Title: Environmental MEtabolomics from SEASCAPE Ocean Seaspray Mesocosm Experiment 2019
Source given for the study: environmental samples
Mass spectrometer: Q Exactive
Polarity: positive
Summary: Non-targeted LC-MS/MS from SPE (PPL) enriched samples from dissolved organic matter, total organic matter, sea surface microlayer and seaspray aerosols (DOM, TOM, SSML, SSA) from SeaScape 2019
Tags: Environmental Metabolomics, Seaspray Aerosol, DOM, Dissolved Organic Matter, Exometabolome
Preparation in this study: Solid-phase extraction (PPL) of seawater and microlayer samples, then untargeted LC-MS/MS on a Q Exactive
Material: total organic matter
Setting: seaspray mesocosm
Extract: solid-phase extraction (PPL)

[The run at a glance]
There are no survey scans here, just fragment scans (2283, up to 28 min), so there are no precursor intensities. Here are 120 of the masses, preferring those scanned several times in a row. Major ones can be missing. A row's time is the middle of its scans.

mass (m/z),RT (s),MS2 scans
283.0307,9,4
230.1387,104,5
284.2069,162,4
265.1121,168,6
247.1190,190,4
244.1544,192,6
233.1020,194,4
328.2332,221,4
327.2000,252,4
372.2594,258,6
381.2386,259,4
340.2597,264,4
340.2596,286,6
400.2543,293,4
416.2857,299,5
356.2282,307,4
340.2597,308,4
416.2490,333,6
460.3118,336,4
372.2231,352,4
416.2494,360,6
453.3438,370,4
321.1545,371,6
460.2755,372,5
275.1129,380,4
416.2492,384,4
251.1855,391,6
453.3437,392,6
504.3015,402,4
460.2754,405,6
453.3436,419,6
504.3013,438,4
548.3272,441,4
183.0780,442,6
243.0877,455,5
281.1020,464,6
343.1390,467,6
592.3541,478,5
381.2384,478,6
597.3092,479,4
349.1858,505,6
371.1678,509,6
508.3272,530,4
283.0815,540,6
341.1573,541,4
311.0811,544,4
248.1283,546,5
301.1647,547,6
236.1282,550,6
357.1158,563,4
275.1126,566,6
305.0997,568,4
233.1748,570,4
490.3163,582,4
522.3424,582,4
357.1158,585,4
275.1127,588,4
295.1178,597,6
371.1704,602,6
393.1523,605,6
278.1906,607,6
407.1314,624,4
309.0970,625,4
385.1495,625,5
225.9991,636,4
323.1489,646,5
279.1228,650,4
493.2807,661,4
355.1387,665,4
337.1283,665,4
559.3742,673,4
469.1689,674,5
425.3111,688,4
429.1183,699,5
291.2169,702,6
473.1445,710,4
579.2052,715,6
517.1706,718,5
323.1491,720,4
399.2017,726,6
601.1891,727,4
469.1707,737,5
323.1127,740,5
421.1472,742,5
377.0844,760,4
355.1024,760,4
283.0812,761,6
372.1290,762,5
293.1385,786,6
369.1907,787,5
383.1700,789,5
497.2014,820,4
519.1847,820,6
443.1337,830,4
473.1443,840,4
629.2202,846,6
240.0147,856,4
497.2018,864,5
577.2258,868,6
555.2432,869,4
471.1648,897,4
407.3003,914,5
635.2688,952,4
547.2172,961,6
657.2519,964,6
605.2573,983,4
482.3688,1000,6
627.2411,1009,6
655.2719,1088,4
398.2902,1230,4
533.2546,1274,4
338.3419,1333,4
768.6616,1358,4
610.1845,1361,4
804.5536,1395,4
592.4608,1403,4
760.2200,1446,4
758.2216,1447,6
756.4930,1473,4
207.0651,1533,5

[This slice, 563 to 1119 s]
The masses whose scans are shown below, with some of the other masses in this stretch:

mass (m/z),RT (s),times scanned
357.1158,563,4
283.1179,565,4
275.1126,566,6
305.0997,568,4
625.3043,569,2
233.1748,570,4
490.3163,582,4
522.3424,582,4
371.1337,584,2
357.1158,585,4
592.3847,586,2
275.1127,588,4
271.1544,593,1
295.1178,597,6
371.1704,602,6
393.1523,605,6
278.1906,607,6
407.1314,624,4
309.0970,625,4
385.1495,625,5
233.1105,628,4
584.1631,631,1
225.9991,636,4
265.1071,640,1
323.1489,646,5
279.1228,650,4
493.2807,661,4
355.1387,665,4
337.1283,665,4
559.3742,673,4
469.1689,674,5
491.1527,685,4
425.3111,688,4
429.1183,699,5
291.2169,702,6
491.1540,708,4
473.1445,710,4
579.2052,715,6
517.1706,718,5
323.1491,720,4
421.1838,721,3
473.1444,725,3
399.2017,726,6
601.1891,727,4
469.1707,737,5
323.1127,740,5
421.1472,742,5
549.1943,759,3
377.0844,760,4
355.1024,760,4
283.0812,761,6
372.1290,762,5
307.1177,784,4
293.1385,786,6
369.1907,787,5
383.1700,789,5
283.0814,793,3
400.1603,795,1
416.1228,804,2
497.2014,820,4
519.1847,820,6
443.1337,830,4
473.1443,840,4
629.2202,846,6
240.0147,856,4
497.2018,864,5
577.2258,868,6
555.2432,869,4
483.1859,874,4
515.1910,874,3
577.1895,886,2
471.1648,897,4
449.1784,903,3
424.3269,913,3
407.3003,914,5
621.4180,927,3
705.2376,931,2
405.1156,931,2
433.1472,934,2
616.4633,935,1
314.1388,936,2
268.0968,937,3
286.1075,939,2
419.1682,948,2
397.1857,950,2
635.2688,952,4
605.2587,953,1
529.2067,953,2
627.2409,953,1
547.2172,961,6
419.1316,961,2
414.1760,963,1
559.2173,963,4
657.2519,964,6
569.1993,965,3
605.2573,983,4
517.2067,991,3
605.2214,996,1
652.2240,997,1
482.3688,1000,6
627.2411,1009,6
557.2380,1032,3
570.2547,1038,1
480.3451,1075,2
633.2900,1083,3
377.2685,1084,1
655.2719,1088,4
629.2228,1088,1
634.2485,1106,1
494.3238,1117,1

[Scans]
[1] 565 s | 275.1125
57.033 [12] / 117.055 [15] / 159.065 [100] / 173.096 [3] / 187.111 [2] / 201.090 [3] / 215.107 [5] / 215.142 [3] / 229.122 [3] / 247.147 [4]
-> Best ion formula, uncertain: C12H19O7+.
Peak formulas, by exact mass: 57.033: C3H5O+ | 117.055: C5H9O3+ | 159.065: C7H11O4+
Structure candidates for C12H18O7 [M+H]+, most likely first: 2,3-diacetyloxypropyl 4-oxopentanoate, CC(=O)CCC(=O)OCC(COC(C)=O)OC(C)=O, p=0.09 | CC(=O)CCC(=O)OC(COC(C)=O)COC(C)=O (in silico), p=0.08 | other, p=0.83

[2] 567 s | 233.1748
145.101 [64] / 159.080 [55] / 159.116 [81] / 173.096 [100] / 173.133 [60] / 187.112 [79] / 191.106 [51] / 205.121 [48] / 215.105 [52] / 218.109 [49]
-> No annotation.

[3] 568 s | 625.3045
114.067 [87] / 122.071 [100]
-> [M+Na]+ of C26H50O15; a weak lead is COC(=O)COCCOCCOCCOCCOCCOCCOCCOCCOCCOCCOCC(=O)OC or something close to it. This ion alone may not settle the call.

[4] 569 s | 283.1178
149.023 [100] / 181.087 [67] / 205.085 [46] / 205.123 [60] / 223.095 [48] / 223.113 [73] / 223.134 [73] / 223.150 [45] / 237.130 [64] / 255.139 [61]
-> Ion C14H19O6+, likely [M+H]+ of C14H18O6; structure open. A better scan would help confirm this.
Peak formulas, by exact mass: 149.023: C8H5O3+ | 181.087: C10H13O3+ | 205.085: C12H13O3+ (loss of C2H6O3) | 205.123: C13H17O2+ (loss of CH2O4)
Structure candidates for C14H18O6 [M+H]+, most likely first: Bis(2-methoxyethyl) phthalate, COCCOC(=O)c1ccccc1C(=O)OCCOC, p=0.07 | bis(3-hydroxypropyl) benzene-1,4-dicarboxylate, O=C(OCCCO)c1ccc(C(=O)OCCCO)cc1, p=0.04 | other, p=0.89

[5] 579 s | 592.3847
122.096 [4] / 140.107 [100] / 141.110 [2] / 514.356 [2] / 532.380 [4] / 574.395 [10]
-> Best ion formula, uncertain: C33H54NO8+. A better scan would help confirm this.
Peak formulas, by exact mass: 140.107: C8H14NO+

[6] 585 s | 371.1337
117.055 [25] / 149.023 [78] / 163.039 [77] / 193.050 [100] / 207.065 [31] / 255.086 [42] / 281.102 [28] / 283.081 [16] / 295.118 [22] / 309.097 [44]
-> Ion C17H23O9+, likely [M+H]+ of C17H22O9; structure open. Class: Benzene and substituted derivatives.
Peak formulas, by exact mass: 117.055: C5H9O3+ | 149.023: C8H5O3+ | 163.039: C9H7O3+ | 193.050: C10H9O4+ | 207.065: C11H11O4+ | 255.086: C12H15O6+ | 281.102: C14H17O6+ (loss of C3H6O3) | 283.081: C13H15O7+ (loss of C4H8O2) | 295.118: C15H19O6+ (loss of C2H4O3) | 309.097: C15H17O7+ (loss of C2H6O2)

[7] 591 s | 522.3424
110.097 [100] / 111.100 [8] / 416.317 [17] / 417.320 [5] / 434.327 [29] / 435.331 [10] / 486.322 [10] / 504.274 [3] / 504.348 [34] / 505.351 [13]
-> Ion C29H48NO7+, likely [M+H]+ of C29H47NO7; structure open. A better scan would help confirm this.
Peak formulas, by exact mass: 110.097: C7H12N+ | 416.317: C26H42NO3+ | 434.327: C26H44NO4+ (loss of C3H4O3) | 486.322: C29H44NO5+ (loss of 2 H2O)

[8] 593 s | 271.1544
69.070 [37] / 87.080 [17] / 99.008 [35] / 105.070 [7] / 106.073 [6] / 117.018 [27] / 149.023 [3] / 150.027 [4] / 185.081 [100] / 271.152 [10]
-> Best ion formula, uncertain: C14H23O5+.
Peak formulas, by exact mass: 69.070: C5H9+ | 87.080: C5H11O+ | 99.008: C4H3O3+ | 105.070: C8H9+ | 117.018: C4H5O4+ | 185.081: C9H13O4+ (loss of C5H10O) | 271.152: C14H23O5+ precursor

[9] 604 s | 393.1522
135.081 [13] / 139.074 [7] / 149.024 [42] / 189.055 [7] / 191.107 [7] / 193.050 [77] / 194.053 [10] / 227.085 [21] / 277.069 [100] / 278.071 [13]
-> Fragments with one fitting formula: 135.081 C9H11O+.

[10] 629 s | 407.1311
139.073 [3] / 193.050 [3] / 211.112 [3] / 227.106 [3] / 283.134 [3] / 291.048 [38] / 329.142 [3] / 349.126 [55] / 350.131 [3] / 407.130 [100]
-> Ion C18H24NaO9+, likely [M+Na]+ of C18H24O9; structure open.
Peak formulas, by exact mass: 139.073: C6H12NaO2+ | 193.050: C10H9O4+ | 211.112: C15H15O+ | 227.106: C15H15O2+ | 291.048: C12H12NaO7+ | 349.126: C16H22NaO7+ (loss of C2H2O2) | 407.130: C18H24NaO9+ precursor

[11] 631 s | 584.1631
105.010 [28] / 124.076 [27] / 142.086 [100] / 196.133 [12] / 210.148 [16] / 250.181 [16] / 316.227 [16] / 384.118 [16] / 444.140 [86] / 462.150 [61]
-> Fragments with one fitting formula: 142.086 C7H12NO2+, 124.076 C7H10NO+.

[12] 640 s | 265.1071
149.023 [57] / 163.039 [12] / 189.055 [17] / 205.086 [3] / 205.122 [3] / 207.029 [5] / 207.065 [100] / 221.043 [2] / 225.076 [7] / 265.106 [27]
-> The ion is C14H17O5+.
Peak formulas, by exact mass: 149.023: C8H5O3+ | 163.039: C9H7O3+ | 189.055: C11H9O3+ (loss of C3H8O2) | 207.029: C10H7O5+ (loss of C4H10) | 207.065: C11H11O4+ (loss of C3H6O) | 225.076: C11H13O5+ (loss of C3H4) | 265.106: C14H17O5+ precursor

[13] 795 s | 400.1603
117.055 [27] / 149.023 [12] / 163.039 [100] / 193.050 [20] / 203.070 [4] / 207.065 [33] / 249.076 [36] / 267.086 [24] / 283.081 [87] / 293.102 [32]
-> Ion C18H26NO9+, likely [M+NH4]+ of C18H22O9; structure open.
Peak formulas, by exact mass: 117.055: C5H9O3+ | 149.023: C8H5O3+ | 163.039: C9H7O3+ | 193.050: C10H9O4+ | 203.070: C12H11O3+ | 207.065: C11H11O4+ | 249.076: C13H13O5+ | 267.086: C13H15O6+ | 283.081: C13H15O7+ | 293.102: C15H17O6+

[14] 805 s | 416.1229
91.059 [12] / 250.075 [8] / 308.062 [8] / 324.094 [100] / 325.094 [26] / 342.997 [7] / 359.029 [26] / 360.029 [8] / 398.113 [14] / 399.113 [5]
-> Tentative formulas, best first: C14H26NO11S+ 0.09. Mass differences fit H2O to 398.113.

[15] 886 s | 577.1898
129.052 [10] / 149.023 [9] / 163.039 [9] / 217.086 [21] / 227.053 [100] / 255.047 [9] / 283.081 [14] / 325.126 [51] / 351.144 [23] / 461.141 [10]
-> Ion C26H34NaO13+, likely [M+Na]+ of C26H34O13; structure open. Class: Carboxylic acids and derivatives.
Peak formulas, by exact mass: 129.052: C4H10NaO3+ | 149.023: C8H5O3+ | 163.039: C9H7O3+ | 217.086: C13H13O3+ | 227.053: C8H12NaO6+ | 255.047: C9H12NaO7+ | 283.081: C13H15O7+ | 325.126: C14H22NaO7+ | 351.144: C18H23O7+ | 461.141: C21H26NaO10+

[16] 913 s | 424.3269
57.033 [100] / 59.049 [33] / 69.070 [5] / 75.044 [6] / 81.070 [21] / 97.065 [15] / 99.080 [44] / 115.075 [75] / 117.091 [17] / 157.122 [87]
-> [M+NH4]+ of C21H42O7; best candidate, uncertain: C=CCOCC(C)OCC(C)OCC(C)OCC(C)OCC(C)OCC(C)O. Class: Organooxygen compounds.
Peak formulas, by exact mass: 57.033: C3H5O+ | 59.049: C3H7O+ | 69.070: C5H9+ | 75.044: C3H7O2+ | 81.070: C6H9+ | 97.065: C6H9O+ | 99.080: C6H11O+ | 115.075: C6H11O2+ | 117.091: C6H13O2+ | 157.122: C9H17O2+
Structure candidates for C21H42O7 [M+NH4]+, most likely first: C=CCOCC(C)OCC(C)OCC(C)OCC(C)OCC(C)OCC(C)O, p=0.62 | C=CCOC(C)COC(C)COC(C)COC(C)COC(C)COC(C)CO (in silico), p=0.03 | other, p=0.35

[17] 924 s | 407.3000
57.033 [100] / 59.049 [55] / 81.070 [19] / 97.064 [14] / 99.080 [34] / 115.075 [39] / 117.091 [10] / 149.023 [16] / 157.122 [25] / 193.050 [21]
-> Elutes with scan 16, and the two masses fit one molecule, C21H42O7, as [M+NH4]+ there and [M+H]+ here. [M+H]+ of C21H42O7; best candidate, uncertain: C=CCOCC(C)OCC(C)OCC(C)OCC(C)OCC(C)OCC(C)O. Class: Organooxygen compounds.
Peak formulas, by exact mass: 57.033: C3H5O+ | 59.049: C3H7O+ | 81.070: C6H9+ | 97.064: C6H9O+ | 99.080: C6H11O+ | 115.075: C6H11O2+ | 117.091: C6H13O2+ | 157.122: C9H17O2+
Structure candidates for C21H42O7 [M+H]+, most likely first: C=CCOCC(C)OCC(C)OCC(C)OCC(C)OCC(C)OCC(C)O, p=0.52 | other, p=0.48

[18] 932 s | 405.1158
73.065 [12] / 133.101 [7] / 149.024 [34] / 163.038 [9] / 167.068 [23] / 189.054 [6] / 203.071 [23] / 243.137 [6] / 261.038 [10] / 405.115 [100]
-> Best ion formula, uncertain: C18H22NaO9+.
Peak formulas, by exact mass: 73.065: C4H9O+ | 133.101: C10H13+ | 149.024: C8H5O3+ | 163.038: C9H7O3+ | 167.068: C7H12NaO3+ | 189.054: C11H9O3+ | 203.071: C12H11O3+ | 261.038: C11H10NaO6+ | 405.115: C18H22NaO9+ precursor
Structure candidates for C18H22O9 [M+Na]+, most likely first: 10-epi-Olguine, CC(=O)OC(C)C(C=CC1OC1C1OC(=O)C=CC1OC(C)=O)OC(C)=O, p=0.20 | other, p=0.80

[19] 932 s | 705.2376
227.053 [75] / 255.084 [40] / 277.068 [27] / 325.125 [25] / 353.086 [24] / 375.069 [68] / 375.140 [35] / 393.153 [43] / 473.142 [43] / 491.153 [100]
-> Ion C32H42NaO16+, likely [M+Na]+ of C32H42O16; structure open.
Peak formulas, by exact mass: 227.053: C8H12NaO6+ | 255.084: C10H16NaO6+ | 277.068: C12H14NaO6+ | 325.125: C14H22NaO7+ | 353.086: C16H17O9+ | 375.069: C16H16NaO9+ | 375.140: C18H24NaO7+ | 393.153: C18H26NaO8+

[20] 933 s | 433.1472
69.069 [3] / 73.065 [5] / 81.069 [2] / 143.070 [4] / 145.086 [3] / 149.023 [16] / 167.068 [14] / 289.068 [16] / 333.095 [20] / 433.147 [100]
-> Best ion formula, uncertain: C20H26NaO9+.
Peak formulas, by exact mass: 69.069: C5H9+ | 73.065: C4H9O+ | 81.069: C6H9+ | 143.070: C7H11O3+ | 145.086: C7H13O3+ | 149.023: C8H5O3+ | 167.068: C7H12NaO3+ | 289.068: C13H14NaO6+ | 333.095: C15H18NaO7+ | 433.147: C20H26NaO9+ precursor

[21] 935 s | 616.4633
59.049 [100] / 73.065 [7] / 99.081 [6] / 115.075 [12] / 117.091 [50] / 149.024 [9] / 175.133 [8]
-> Likely PPG (10), CC(O)COC(C)COC(C)COC(C)COC(C)COC(C)COC(C)COC(C)COC(C)COC(C)CO (C30H62O11, [M+NH4]+). Class: Organooxygen compounds.
Peak formulas, by exact mass: 59.049: C3H7O+ | 73.065: C4H9O+ | 99.081: C6H11O+ | 115.075: C6H11O2+ | 117.091: C6H13O2+ | 149.024: C8H5O3+ | 175.133: C9H19O3+
Structure candidates for C30H62O11 [M+NH4]+, most likely first: PPG (10), CC(O)COC(C)COC(C)COC(C)COC(C)COC(C)COC(C)COC(C)COC(C)COC(C)CO, p=0.80 | CC(O)COC(C)COC(C)COC(C)COC(C)COCC(C)OCC(C)OCC(C)OCC(C)OCC(C)O, p=0.06 | other, p=0.14

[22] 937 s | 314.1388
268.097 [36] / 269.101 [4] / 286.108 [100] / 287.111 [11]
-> Likely Coumarin 314, CCOC(=O)c1cc2cc3c4c(c2oc1=O)CCCN4CCC3 (C18H19NO4, [M+H]+). Class: Coumarins and derivatives.
Peak formulas, by exact mass: 268.097: C16H14NO3+ (loss of C2H6O) | 286.108: C16H16NO4+ (loss of C2H4)
Structure candidates for C18H19NO4 [M+H]+, most likely first: Coumarin 314, CCOC(=O)c1cc2cc3c4c(c2oc1=O)CCCN4CCC3, p=0.86 | other, p=0.14

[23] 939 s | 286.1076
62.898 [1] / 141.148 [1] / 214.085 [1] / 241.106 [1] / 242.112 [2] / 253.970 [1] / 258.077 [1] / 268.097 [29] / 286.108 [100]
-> Likely Coumarin 343, O=C(O)c1cc2cc3c4c(c2oc1=O)CCCN4CCC3 (C16H15NO4, [M+H]+). Class: Coumarins and derivatives.
Peak formulas, by exact mass: 258.077: C14H12NO4+ (loss of C2H4) | 268.097: C16H14NO3+ (loss of H2O) | 286.108: C16H16NO4+ precursor
Structure candidates for C16H15NO4 [M+H]+, most likely first: Coumarin 343, O=C(O)c1cc2cc3c4c(c2oc1=O)CCCN4CCC3, p=0.80 | other, p=0.20

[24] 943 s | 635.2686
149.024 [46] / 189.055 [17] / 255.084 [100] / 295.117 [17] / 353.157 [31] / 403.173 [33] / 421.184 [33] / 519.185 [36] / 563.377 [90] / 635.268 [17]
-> Best ion formula, uncertain: C30H44NaO13+.
Peak formulas, by exact mass: 149.024: C8H5O3+ | 189.055: C11H9O3+ | 255.084: C10H16NaO6+ | 295.117: C15H19O6+ | 353.157: C16H26NaO7+ | 403.173: C20H28NaO7+ | 519.185: C24H32NaO11+ | 635.268: C30H44NaO13+ precursor

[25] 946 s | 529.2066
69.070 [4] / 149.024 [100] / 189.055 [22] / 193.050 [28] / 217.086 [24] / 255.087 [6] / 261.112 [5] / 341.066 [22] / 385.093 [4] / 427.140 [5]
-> Best ion formula, uncertain: C28H33O10+.
Peak formulas, by exact mass: 69.070: C5H9+ | 149.024: C8H5O3+ | 189.055: C11H9O3+ | 193.050: C10H9O4+ | 217.086: C13H13O3+ | 255.087: C12H15O6+ | 261.112: C15H17O4+ | 341.066: C18H13O7+ | 385.093: C20H17O8+ | 427.140: C23H23O8+

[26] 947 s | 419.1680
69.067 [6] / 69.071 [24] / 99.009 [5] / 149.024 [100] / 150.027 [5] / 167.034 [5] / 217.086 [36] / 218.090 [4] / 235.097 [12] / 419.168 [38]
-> Best ion formula, uncertain: C20H28NaO8+. This ion alone may not settle the call.
Peak formulas, by exact mass: 149.024: C8H5O3+ | 167.034: C8H7O4+ | 217.086: C13H13O3+ | 235.097: C13H15O4+ | 419.168: C20H28NaO8+ precursor

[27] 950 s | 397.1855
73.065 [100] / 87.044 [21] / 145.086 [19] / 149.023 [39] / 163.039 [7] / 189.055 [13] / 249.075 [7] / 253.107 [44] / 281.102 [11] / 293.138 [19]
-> Ion C20H29O8+, likely [M+H]+ of C20H28O8; structure open.
Peak formulas, by exact mass: 73.065: C4H9O+ | 87.044: C4H7O2+ | 145.086: C7H13O3+ | 149.023: C8H5O3+ | 163.039: C9H7O3+ | 189.055: C11H9O3+ | 253.107: C13H17O5+ | 281.102: C14H17O6+ | 293.138: C16H21O5+

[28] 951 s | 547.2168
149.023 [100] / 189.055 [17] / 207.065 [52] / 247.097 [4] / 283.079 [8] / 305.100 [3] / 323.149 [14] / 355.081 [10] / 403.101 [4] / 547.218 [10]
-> Best ion formula, uncertain: C28H35O11+.
Peak formulas, by exact mass: 149.023: C8H5O3+ | 189.055: C11H9O3+ | 207.065: C11H11O4+ | 323.149: C17H23O6+ | 355.081: C19H15O7+ | 547.218: C28H35O11+ precursor

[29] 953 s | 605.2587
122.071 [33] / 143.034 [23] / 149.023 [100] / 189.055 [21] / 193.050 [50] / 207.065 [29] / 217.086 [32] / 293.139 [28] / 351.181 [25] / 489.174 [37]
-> Best ion formula, uncertain: C31H41O12+.
Peak formulas, by exact mass: 143.034: C6H7O4+ | 149.023: C8H5O3+ | 189.055: C11H9O3+ | 193.050: C10H9O4+ | 207.065: C11H11O4+ | 217.086: C13H13O3+ | 293.139: C16H21O5+ | 351.181: C19H27O6+ | 489.174: C25H29O10+

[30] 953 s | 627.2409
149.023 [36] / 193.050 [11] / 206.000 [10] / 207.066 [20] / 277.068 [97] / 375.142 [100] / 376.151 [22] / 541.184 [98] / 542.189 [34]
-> Best ion formula, uncertain: C31H40NaO12+. A better scan would help confirm this.
Peak formulas, by exact mass: 149.023: C8H5O3+ | 193.050: C10H9O4+ | 207.066: C11H11O4+ | 277.068: C12H14NaO6+ | 375.142: C18H24NaO7+ | 376.151: C20H24O7+•

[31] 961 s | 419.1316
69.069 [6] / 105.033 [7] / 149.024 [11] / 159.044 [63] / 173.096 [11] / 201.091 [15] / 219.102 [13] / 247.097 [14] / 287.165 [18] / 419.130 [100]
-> Best ion formula, uncertain: C19H24NaO9+. A better scan would help confirm this.
Peak formulas, by exact mass: 69.069: C5H9+ | 105.033: C7H5O+ | 149.024: C8H5O3+ | 159.044: C10H7O2+ | 173.096: C12H13O+ | 201.091: C13H13O2+ | 219.102: C13H15O3+ | 247.097: C14H15O4+ | 419.130: C19H24NaO9+ precursor

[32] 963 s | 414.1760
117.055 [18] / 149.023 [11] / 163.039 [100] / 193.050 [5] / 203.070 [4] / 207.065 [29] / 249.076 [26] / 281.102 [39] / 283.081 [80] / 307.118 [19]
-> Ion C19H28NO9+, likely [M+NH4]+ of C19H24O9; structure open.
Peak formulas, by exact mass: 117.055: C5H9O3+ | 149.023: C8H5O3+ | 163.039: C9H7O3+ | 193.050: C10H9O4+ | 207.065: C11H11O4+ | 249.076: C13H13O5+ | 281.102: C14H17O6+ | 283.081: C13H15O7+ | 307.118: C16H19O6+

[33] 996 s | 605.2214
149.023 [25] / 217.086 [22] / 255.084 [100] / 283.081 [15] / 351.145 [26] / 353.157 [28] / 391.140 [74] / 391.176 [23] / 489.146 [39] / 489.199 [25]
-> Ion C28H38NaO13+, likely [M+Na]+ of C28H38O13; structure open.
Peak formulas, by exact mass: 149.023: C8H5O3+ | 217.086: C13H13O3+ | 255.084: C10H16NaO6+ | 283.081: C13H15O7+ | 353.157: C16H26NaO7+ | 391.140: C20H23O8+ | 391.176: C21H27O7+

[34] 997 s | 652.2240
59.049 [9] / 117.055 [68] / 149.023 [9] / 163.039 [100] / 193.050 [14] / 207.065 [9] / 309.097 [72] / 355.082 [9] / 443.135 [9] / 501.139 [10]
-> Ion C30H38NO15+, likely [M+NH4]+ of C30H34O15; structure open.
Peak formulas, by exact mass: 59.049: C3H7O+ | 117.055: C5H9O3+ | 149.023: C8H5O3+ | 163.039: C9H7O3+ | 193.050: C10H9O4+ | 207.065: C11H11O4+ | 309.097: C15H17O7+ | 355.082: C19H15O7+ | 501.139: C25H25O11+

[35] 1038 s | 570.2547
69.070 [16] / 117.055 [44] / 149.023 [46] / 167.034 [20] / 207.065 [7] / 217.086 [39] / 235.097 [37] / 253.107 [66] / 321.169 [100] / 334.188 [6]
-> Ion C27H40NO12+, likely [M+NH4]+ of C27H36O12; structure open.
Peak formulas, by exact mass: 69.070: C5H9+ | 117.055: C5H9O3+ | 149.023: C8H5O3+ | 167.034: C8H7O4+ | 207.065: C11H11O4+ | 217.086: C13H13O3+ | 235.097: C13H15O4+ | 253.107: C13H17O5+ | 321.169: C18H25O5+

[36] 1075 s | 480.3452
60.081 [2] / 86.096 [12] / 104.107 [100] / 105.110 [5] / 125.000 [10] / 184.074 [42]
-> The ion is C24H51NO6P+. Class: Glycerophospholipids.
Peak formulas, by exact mass: 86.096: C5H12N+ | 104.107: C5H14NO+ | 125.000: C2H6O4P+ | 184.074: C5H15NO4P+

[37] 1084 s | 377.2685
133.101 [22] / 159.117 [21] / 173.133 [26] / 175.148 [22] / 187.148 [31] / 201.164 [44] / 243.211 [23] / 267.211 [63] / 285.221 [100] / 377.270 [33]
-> Likely the lipid MG 20:5 (C23H36O4, [M+H]+).
Peak formulas, by exact mass: 133.101: C10H13+ | 159.117: C12H15+ | 173.133: C13H17+ | 175.148: C13H19+ | 187.148: C14H19+ | 201.164: C15H21+ | 243.211: C18H27+ | 267.211: C20H27+ | 285.221: C20H29O+ (loss of C3H8O3) | 377.270: C23H37O4+ precursor

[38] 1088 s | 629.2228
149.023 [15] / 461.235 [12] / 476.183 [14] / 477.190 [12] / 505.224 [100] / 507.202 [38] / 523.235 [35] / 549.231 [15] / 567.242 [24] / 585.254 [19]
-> No confident match or formula.

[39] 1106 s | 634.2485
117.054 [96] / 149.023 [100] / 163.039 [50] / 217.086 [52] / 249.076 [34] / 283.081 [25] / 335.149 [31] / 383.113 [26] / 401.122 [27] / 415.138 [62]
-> Ion C31H40NO13+, likely [M+NH4]+ of C31H36O13; structure open.
Peak formulas, by exact mass: 117.054: C5H9O3+ | 149.023: C8H5O3+ | 163.039: C9H7O3+ | 217.086: C13H13O3+ | 249.076: C13H13O5+ | 283.081: C13H15O7+ | 335.149: C18H23O6+ | 383.113: C21H19O7+ | 401.122: C21H21O8+ | 415.138: C22H23O8+

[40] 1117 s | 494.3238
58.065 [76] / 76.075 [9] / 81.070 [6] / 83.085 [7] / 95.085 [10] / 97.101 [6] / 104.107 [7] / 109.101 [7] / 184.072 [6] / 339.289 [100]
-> Ion C24H49NO7P+, likely [M+H]+ of C24H48NO7P; structure open. Class: Glycerophospholipids.
Peak formulas, by exact mass: 58.065: C3H8N+ | 76.075: C3H10NO+ | 81.070: C6H9+ | 83.085: C6H11+ | 95.085: C7H11+ | 97.101: C7H13+ | 104.107: C5H14NO+ | 109.101: C8H13+ | 184.072: C5H15NO4P+ | 339.289: C21H39O3+
Structure candidates for C24H48NO7P [M+H]+, most likely first: CCCCCCCCC=CCCCCCCCC(=O)OCC(O)COP(=O)(O)OCCNC (in silico), p=0.12 | other, p=0.88

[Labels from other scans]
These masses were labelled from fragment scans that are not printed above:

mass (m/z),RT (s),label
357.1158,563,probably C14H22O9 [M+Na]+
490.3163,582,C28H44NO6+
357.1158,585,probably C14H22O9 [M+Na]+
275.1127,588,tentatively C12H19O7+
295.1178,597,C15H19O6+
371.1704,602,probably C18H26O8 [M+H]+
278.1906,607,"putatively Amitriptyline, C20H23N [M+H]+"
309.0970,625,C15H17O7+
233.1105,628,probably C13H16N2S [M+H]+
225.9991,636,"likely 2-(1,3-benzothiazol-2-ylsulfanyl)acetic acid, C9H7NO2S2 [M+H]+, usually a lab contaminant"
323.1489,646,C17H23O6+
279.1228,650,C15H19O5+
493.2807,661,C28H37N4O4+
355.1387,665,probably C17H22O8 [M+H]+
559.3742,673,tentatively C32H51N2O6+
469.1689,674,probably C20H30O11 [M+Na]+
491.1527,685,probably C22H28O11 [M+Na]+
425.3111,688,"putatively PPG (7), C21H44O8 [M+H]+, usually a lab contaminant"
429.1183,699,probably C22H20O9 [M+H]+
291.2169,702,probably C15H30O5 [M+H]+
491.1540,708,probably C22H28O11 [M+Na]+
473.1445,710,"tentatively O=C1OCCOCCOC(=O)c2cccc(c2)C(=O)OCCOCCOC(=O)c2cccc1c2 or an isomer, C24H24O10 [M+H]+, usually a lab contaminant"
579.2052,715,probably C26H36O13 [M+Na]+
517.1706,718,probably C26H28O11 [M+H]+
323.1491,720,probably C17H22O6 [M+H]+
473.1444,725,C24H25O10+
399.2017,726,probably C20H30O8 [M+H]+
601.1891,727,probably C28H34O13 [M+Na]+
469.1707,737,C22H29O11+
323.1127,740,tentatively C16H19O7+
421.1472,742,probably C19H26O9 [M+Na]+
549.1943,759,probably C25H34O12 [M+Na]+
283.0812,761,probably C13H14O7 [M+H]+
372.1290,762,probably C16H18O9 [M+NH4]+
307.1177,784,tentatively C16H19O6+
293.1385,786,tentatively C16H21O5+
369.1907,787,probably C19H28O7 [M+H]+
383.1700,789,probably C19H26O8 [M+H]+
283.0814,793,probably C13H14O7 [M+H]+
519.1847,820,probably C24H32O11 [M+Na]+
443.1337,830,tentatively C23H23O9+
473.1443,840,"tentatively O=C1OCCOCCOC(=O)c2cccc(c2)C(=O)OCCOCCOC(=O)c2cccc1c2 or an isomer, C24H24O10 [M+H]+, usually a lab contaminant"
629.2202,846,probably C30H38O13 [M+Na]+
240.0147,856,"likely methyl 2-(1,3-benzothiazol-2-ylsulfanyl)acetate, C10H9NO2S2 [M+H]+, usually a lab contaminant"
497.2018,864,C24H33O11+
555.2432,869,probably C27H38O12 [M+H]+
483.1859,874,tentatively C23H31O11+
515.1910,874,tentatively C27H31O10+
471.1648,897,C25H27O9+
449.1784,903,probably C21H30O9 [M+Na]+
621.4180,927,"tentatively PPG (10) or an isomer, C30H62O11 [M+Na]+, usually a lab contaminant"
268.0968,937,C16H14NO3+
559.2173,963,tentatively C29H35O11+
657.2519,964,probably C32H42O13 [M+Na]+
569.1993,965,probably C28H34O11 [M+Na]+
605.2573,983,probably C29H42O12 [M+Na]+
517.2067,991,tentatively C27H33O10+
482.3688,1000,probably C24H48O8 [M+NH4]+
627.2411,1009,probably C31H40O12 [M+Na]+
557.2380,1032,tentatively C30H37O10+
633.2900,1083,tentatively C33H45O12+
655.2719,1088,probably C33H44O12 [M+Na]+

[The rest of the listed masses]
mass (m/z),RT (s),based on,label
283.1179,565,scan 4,probably C14H18O6 [M+H]+
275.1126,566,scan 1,tentatively C12H19O7+
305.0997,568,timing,probably [M+Na]+ of the molecule that gives 283.1179 (C14H18O6)
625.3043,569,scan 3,"tentatively COC(=O)COCCOCCOCCOCCOCCOCCOCCOCCOCCOCCOCC(=O)OC or an isomer, C26H50O15 [M+Na]+, usually a lab contaminant"
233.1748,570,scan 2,no label
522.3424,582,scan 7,probably C29H47NO7 [M+H]+
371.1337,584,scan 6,probably C17H22O9 [M+H]+
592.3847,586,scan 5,tentatively C33H54NO8+
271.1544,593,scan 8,tentatively C14H23O5+
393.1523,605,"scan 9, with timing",probably [M+Na]+ of the molecule that gives 371.1704 (C18H26O8)
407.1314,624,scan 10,probably C18H24O9 [M+Na]+
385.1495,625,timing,probably [M+H]+ of the molecule that gives 407.1314 (C18H24O9)
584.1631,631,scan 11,no label
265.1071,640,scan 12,C14H17O5+
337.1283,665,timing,probably [M+H-H2O]+ of the molecule that gives 355.1387 (C17H22O8)
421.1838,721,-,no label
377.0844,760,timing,probably [M+Na]+ of the molecule that gives 372.1290 (C16H18O9)
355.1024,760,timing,probably [M+H]+ of the molecule that gives 372.1290 (C16H18O9)
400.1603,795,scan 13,probably C18H22O9 [M+NH4]+
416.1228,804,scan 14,no label
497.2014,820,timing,probably [M+H]+ of the molecule that gives 519.1847 (C24H32O11)
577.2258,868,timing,probably [M+Na]+ of the molecule that gives 555.2432 (C27H38O12)
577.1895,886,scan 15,probably C26H34O13 [M+Na]+
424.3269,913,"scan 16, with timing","probably [M+NH4]+ of the molecule that gives 407.3003 (tentatively C=CCOCC(C)OCC(C)OCC(C)OCC(C)OCC(C)OCC(C)O), usually a lab contaminant"
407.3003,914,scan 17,"tentatively C=CCOCC(C)OCC(C)OCC(C)OCC(C)OCC(C)OCC(C)O, C21H42O7 [M+H]+, usually a lab contaminant"
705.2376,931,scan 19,probably C32H42O16 [M+Na]+
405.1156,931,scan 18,tentatively C18H22NaO9+
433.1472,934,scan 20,tentatively C20H26NaO9+
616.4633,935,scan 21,"likely PPG (10), C30H62O11 [M+NH4]+, usually a lab contaminant"
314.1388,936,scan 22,"likely Coumarin 314, C18H19NO4 [M+H]+, usually a lab contaminant"
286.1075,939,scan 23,"likely Coumarin 343, C16H15NO4 [M+H]+, usually a lab contaminant"
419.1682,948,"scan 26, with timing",probably [M+Na]+ of the molecule that gives 397.1857 (C20H28O8)
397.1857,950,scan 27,probably C20H28O8 [M+H]+
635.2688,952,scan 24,tentatively C30H44NaO13+
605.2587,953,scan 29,tentatively C31H41O12+
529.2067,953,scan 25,tentatively C28H33O10+
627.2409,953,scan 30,tentatively C31H40NaO12+
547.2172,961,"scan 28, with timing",probably [M+H]+ of the molecule that gives 569.1993 (C28H34O11)
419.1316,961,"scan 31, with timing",probably [M+Na]+ of the molecule that gives 414.1760 (C19H24O9)
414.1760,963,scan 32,probably C19H24O9 [M+NH4]+
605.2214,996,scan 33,probably C28H38O13 [M+Na]+
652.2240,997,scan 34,probably C30H34O15 [M+NH4]+
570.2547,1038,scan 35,probably C27H36O12 [M+NH4]+
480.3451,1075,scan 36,C24H51NO6P+
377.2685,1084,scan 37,"likely MG 20:5, C23H36O4 [M+H]+"
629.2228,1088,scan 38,no label
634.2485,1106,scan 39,probably C31H36O13 [M+NH4]+
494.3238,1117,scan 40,probably C24H48NO7P [M+H]+

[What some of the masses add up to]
- At 565 s, 2 masses probably come from one molecule, C14H18O6: 283.1179 [M+H]+ and 305.0997 [M+Na]+.
- At 602 s, 2 masses probably come from one molecule, C18H26O8: 371.1704 [M+H]+ and 393.1523 [M+Na]+.
- At 624 s, 2 masses probably come from one molecule, C18H24O9: 407.1314 [M+Na]+ and 385.1495 [M+H]+.
- At 665 s, 2 masses probably come from one molecule, C17H22O8: 355.1387 [M+H]+ and 337.1283 [M+H-H2O]+.
- At 762 s, 3 masses probably come from one molecule, C16H18O9: 372.1290 [M+NH4]+, 355.1024 [M+H]+ and 377.0844 [M+Na]+.
- At 820 s, 2 masses probably come from one molecule, C24H32O11: 519.1847 [M+Na]+ and 497.2014 [M+H]+.
- At 869 s, 2 masses probably come from one molecule, C27H38O12: 555.2432 [M+H]+ and 577.2258 [M+Na]+.
- At 914 s, 2 masses probably come from one molecule, tentatively C=CCOCC(C)OCC(C)OCC(C)OCC(C)OCC(C)OCC(C)O (C21H42O7), usually a lab contaminant: 407.3003 [M+H]+ and 424.3269 [M+NH4]+.
- At 950 s, 2 masses probably come from one molecule, C20H28O8: 397.1857 [M+H]+ and 419.1682 [M+Na]+.
- At 963 s, 2 masses probably come from one molecule, C19H24O9: 414.1760 [M+NH4]+ and 419.1316 [M+Na]+.
- At 965 s, 2 masses probably come from one molecule, C28H34O11: 569.1993 [M+Na]+ and 547.2172 [M+H]+.